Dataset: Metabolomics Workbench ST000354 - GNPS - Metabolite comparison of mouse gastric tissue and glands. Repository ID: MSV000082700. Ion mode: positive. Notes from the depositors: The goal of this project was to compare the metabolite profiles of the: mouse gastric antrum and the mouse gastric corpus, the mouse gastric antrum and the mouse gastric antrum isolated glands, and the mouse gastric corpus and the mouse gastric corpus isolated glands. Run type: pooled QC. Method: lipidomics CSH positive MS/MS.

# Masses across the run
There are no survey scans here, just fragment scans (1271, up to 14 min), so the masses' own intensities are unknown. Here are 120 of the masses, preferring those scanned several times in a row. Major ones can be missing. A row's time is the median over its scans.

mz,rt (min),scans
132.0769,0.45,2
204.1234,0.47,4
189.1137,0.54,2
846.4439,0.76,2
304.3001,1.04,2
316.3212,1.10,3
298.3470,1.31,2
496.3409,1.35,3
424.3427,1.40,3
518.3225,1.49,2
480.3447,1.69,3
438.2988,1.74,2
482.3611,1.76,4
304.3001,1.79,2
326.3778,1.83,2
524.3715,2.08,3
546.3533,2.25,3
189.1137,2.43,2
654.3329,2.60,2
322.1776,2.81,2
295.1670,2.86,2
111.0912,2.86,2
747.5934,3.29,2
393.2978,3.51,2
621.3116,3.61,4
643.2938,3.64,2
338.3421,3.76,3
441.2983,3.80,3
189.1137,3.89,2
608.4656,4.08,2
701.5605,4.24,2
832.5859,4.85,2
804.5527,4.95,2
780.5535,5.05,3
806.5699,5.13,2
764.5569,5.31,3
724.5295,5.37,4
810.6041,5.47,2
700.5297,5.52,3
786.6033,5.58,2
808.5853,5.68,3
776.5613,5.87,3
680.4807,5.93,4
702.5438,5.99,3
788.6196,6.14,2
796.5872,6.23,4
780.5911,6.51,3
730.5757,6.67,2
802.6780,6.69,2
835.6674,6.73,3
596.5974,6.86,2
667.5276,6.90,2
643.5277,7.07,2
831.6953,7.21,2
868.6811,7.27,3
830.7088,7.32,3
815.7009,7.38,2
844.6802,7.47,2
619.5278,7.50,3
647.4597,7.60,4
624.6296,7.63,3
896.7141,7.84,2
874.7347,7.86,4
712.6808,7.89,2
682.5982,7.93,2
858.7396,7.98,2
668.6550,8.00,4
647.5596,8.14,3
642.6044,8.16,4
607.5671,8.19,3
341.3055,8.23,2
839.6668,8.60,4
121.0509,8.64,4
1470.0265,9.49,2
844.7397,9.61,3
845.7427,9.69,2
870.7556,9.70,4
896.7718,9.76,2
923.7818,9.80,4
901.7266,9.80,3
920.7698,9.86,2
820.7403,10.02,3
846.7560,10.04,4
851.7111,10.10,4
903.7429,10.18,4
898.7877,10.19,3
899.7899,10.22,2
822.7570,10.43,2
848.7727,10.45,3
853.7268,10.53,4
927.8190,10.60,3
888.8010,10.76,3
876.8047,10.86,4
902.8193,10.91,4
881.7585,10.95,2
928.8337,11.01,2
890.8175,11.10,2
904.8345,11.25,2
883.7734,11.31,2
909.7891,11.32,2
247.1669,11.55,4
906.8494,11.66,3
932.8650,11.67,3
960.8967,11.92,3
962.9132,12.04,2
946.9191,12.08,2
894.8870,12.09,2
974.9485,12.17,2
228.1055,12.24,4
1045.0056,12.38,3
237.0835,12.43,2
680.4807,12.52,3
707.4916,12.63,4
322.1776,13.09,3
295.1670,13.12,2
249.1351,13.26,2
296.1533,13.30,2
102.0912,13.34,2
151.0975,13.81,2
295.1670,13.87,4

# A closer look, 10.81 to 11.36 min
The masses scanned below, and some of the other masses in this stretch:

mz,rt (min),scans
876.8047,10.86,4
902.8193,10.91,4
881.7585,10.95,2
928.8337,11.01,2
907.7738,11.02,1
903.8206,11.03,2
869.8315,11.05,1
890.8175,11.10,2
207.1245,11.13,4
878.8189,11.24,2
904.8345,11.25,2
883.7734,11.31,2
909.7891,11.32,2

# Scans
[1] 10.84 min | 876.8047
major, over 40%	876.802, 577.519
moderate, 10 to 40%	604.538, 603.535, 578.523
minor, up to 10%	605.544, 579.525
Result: Lipid: TG 52:2 (C55H102O6, [M+NH4]+).
Annotated peaks: m/z 577.519 C37H69O4+ | m/z 603.535 C39H71O4+ | m/z 876.802 C55H106NO6+ precursor

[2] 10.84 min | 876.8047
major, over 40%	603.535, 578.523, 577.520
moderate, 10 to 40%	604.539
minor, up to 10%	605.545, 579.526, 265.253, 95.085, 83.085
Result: Lipid: TG 52:2 (C55H102O6, [M+NH4]+). Sum composition; the individual chains are not resolved.
Annotated peaks: m/z 83.085 C6H11+ | m/z 95.085 C7H11+ | m/z 265.253 C18H33O+ | m/z 577.520 C37H69O4+ | m/z 603.535 C39H71O4+

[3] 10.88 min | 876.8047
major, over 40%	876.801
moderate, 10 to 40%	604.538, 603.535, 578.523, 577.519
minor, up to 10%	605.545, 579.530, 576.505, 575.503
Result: triacylglycerol; TG 52:2; C55H102O6; [M+NH4]+. Only the total of carbons and double bonds is known.
Annotated peaks: m/z 575.503 C37H67O4+ | m/z 577.519 C37H69O4+ | m/z 603.535 C39H71O4+ | m/z 876.801 C55H106NO6+ precursor

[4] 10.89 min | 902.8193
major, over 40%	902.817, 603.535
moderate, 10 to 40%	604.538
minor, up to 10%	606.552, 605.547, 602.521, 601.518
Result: Lipid: TG 54:3 (C57H104O6, [M+NH4]+). Sum composition; the individual chains are not resolved.
Annotated peaks: m/z 601.518 C39H69O4+ | m/z 603.535 C39H71O4+ | m/z 605.547 C39H73O4+ | m/z 902.817 C57H108NO6+ precursor

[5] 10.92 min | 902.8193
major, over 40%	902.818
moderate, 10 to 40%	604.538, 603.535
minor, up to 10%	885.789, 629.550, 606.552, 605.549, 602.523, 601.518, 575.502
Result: triacylglycerol; TG 54:3; C57H104O6; [M+NH4]+. Only the total of carbons and double bonds is known.
Annotated peaks: m/z 575.502 C37H67O4+ | m/z 601.518 C39H69O4+ | m/z 603.535 C39H71O4+ | m/z 605.549 C39H73O4+ | m/z 629.550 C41H73O4+ | m/z 885.789 C57H105O6+ (NH3 lost) | m/z 902.818 C57H108NO6+ precursor

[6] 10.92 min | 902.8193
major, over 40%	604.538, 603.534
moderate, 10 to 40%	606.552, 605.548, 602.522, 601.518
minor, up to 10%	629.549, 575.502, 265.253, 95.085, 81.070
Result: triacylglycerol; TG 54:3; C57H104O6; [M+NH4]+. Only the total of carbons and double bonds is known.
Annotated peaks: m/z 81.070 C6H9+ | m/z 95.085 C7H11+ | m/z 265.253 C18H33O+ | m/z 575.502 C37H67O4+ | m/z 601.518 C39H69O4+ | m/z 603.534 C39H71O4+ | m/z 605.548 C39H73O4+ | m/z 629.549 C41H73O4+

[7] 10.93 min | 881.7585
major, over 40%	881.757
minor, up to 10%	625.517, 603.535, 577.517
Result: Ion formula probably C55H102NaO6+.
Annotated peaks: m/z 603.535 C39H71O4+ | m/z 625.517 C39H70NaO4+ | m/z 881.757 C55H102NaO6+ precursor

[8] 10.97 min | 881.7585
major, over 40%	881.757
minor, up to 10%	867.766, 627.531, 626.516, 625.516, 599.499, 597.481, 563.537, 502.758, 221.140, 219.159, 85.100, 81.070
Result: Ion formula probably C57H101O6+.
Annotated peaks: m/z 81.070 C6H9+ | m/z 85.100 C6H13+ | m/z 219.159 C11H23O4+ | m/z 563.537 C37H71O3+ | m/z 625.516 C41H69O4+ | m/z 627.531 C41H71O4+ | m/z 881.757 C57H101O6+ precursor

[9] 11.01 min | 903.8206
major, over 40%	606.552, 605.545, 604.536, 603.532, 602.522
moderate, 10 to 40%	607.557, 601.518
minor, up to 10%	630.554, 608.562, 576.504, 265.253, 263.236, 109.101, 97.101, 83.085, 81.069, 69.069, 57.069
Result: The ion is C57H108NO6+. What was isolated is the M+1 isotope of that ion.

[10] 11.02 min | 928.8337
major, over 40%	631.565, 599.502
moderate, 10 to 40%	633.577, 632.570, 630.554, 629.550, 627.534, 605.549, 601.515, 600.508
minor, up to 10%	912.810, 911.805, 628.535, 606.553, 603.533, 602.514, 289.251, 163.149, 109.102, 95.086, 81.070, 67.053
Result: Level 3: TG 56:4 | C59H106O6 | [M+NH4]+.
Annotated peaks: m/z 67.053 C5H7+ | m/z 81.070 C6H9+ | m/z 95.086 C7H11+ | m/z 109.102 C8H13+ | m/z 289.251 C20H33O+ | m/z 599.502 C39H67O4+ | m/z 600.508 C39H68O4+• | m/z 603.533 C39H71O4+ | m/z 605.549 C39H73O4+ | m/z 627.534 C41H71O4+ | m/z 629.550 C41H73O4+ | m/z 631.565 C41H75O4+ | m/z 911.805 C59H107O6+ (NH3 lost)

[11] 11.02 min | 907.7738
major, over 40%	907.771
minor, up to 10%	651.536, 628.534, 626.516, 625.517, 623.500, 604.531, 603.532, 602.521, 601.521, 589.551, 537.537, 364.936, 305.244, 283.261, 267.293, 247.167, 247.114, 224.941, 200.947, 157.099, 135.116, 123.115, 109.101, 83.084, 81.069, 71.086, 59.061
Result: Ion formula probably C57H104NaO6+.

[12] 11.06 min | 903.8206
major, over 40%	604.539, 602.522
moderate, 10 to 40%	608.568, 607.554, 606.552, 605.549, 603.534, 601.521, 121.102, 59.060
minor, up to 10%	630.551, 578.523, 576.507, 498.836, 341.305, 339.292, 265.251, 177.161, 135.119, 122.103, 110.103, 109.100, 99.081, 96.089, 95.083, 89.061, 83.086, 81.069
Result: Ion formula probably C57H108NO6+. What was isolated is the M+1 isotope of that ion.

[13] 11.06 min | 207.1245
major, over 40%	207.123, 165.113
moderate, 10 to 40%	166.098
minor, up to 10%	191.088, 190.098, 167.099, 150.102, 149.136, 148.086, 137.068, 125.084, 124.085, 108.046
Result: The ion is C10H15N4O+. A better scan would help confirm this. (p = 0.95).
Annotated peaks: m/z 148.086 C8H10N3+ (C2H5NO lost) | m/z 150.102 C8H12N3+ (C2H3NO lost) | m/z 165.113 C8H13N4+ (C2H2O lost) | m/z 207.123 C10H15N4O+ precursor

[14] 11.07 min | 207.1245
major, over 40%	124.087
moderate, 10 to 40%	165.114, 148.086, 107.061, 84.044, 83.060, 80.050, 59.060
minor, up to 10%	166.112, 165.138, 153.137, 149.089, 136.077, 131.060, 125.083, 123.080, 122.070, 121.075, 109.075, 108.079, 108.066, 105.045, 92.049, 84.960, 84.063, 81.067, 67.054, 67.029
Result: The ion is C10H15N4O+. (p = 0.91).
Annotated peaks: m/z 59.060 C2H7N2+ (C8H8N2O lost) | m/z 67.029 C3H3N2+ (C7H12N2O lost) | m/z 67.054 C5H7+ (C5H8N4O lost) | m/z 80.050 C5H6N+ (C5H9N3O lost) | m/z 83.060 C4H7N2+ (C6H8N2O lost) | m/z 84.044 C4H6NO+ (C6H9N3 lost) | m/z 92.049 C6H6N+ (C4H9N3O lost) | m/z 105.045 C6H5N2+ (C4H10N2O lost) | m/z 107.061 C6H7N2+ (C4H8N2O lost) | m/z 109.075 C6H9N2+ (C4H6N2O lost) | m/z 123.080 C8H11O+ (C2H4N4 lost) | m/z 124.087 C6H10N3+ (C4H5NO lost) | m/z 125.083 C5H9N4+ (C5H6O lost) | m/z 131.060 C8H7N2+ (C2H8N2O lost) | m/z 148.086 C8H10N3+ (C2H5NO lost) | m/z 165.114 C8H13N4+ (C2H2O lost)

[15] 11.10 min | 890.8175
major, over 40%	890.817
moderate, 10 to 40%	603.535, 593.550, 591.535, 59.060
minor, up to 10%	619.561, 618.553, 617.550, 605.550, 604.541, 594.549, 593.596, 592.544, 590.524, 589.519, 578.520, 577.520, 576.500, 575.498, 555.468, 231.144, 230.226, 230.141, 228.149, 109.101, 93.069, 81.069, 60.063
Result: Lipid: TG 53:2 (C56H104O6, [M+NH4]+). Only the total of carbons and double bonds is known.
Annotated peaks: m/z 93.069 C7H9+ | m/z 109.101 C8H13+ | m/z 577.520 C37H69O4+ | m/z 589.519 C38H69O4+ | m/z 591.535 C38H71O4+ | m/z 593.550 C38H73O4+ | m/z 603.535 C39H71O4+ | m/z 604.541 C39H72O4+• | m/z 605.550 C39H73O4+ | m/z 617.550 C40H73O4+ | m/z 890.817 C56H108NO6+ precursor

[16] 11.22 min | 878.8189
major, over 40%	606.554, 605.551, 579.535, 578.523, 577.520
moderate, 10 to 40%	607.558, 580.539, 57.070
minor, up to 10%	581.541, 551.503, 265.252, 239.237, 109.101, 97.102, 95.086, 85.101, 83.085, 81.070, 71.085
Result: Lipid: TG 52:1 (C55H104O6, [M+NH4]+). Only the total of carbons and double bonds is known.
Annotated peaks: m/z 57.070 C4H9+ | m/z 71.085 C5H11+ | m/z 81.070 C6H9+ | m/z 83.085 C6H11+ | m/z 85.101 C6H13+ | m/z 95.086 C7H11+ | m/z 97.102 C7H13+ | m/z 109.101 C8H13+ | m/z 239.237 C16H31O+ | m/z 265.252 C18H33O+ | m/z 551.503 C35H67O4+ | m/z 577.520 C37H69O4+ | m/z 579.535 C37H71O4+ | m/z 605.551 C39H73O4+

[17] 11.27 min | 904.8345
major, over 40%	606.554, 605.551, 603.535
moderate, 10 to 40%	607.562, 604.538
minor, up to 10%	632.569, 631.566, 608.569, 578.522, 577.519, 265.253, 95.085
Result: Level 3: TG 54:2 | C57H106O6 | [M+NH4]+. Sum composition; the individual chains are not resolved.
Annotated peaks: m/z 95.085 C7H11+ | m/z 265.253 C18H33O+ | m/z 577.519 C37H69O4+ | m/z 603.535 C39H71O4+ | m/z 605.551 C39H73O4+ | m/z 631.566 C41H75O4+

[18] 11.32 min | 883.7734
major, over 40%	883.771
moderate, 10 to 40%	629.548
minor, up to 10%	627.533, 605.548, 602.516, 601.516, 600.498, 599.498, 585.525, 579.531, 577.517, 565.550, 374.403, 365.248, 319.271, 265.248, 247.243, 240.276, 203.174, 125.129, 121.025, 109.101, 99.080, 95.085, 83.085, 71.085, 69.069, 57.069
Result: Comes out with scan 16, and the two masses fit one molecule, C55H104O6, as [M+NH4]+ there and [M+Na]+ here. The ion is then C55H104NaO6+.
Annotated peaks: m/z 57.069 C4H9+ | m/z 69.069 C5H9+ | m/z 71.085 C5H11+ | m/z 83.085 C6H11+ | m/z 95.085 C7H11+ | m/z 99.080 C6H11O+ | m/z 109.101 C8H13+ | m/z 121.025 C5H6NaO2+ | m/z 585.525 C39H69O3+ | m/z 599.498 C37H68NaO4+ | m/z 627.533 C39H72NaO4+ | m/z 883.771 C55H104NaO6+ precursor

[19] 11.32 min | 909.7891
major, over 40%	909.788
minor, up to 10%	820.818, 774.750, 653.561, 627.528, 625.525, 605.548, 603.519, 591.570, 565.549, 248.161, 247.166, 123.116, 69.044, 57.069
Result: Comes out with scan 17, and together they fit one molecule, C57H106O6, as [M+NH4]+ there and [M+Na]+ here. That would make the ion C57H106NaO6+.

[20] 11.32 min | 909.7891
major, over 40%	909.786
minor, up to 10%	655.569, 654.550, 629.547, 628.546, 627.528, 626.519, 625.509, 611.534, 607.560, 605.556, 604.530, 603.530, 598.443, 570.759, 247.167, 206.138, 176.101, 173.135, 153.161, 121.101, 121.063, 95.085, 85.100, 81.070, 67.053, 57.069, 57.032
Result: Elutes with scan 17, and the two masses fit one molecule, C57H106O6, as [M+NH4]+ there and [M+Na]+ here. So this ion is probably C57H106NaO6+.

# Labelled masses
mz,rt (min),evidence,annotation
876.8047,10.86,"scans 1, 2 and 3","TG 52:2, C55H102O6 [M+NH4]+"
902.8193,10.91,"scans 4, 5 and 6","TG 54:3, C57H104O6 [M+NH4]+"
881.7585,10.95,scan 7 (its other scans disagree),tentatively C55H102NaO6+
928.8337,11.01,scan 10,"TG 56:4, C59H106O6 [M+NH4]+"
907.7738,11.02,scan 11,tentatively C57H104NaO6+
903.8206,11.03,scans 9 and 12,perhaps an isotope peak of C57H108NO6+
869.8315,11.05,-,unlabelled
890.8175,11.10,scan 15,"TG 53:2, C56H104O6 [M+NH4]+"
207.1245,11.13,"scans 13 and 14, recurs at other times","probably C10H15N4O+ (perhaps background, or a peak's tail)"
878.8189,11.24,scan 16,"TG 52:1, C55H104O6 [M+NH4]+"
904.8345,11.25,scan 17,"TG 54:2, C57H106O6 [M+NH4]+"
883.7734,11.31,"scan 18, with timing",probably [M+Na]+ of the molecule that gives 878.8189 (TG 52:1)
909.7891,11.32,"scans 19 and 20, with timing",probably [M+Na]+ of the molecule that gives 904.8345 (TG 54:2)

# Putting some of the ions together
- At 11.24 min, 2 masses probably come from one molecule, TG 52:1 (C55H104O6): 878.8189 [M+NH4]+ and 883.7734 [M+Na]+.
- At 11.25 min, 2 masses probably come from one molecule, TG 54:2 (C57H106O6): 904.8345 [M+NH4]+ and 909.7891 [M+Na]+.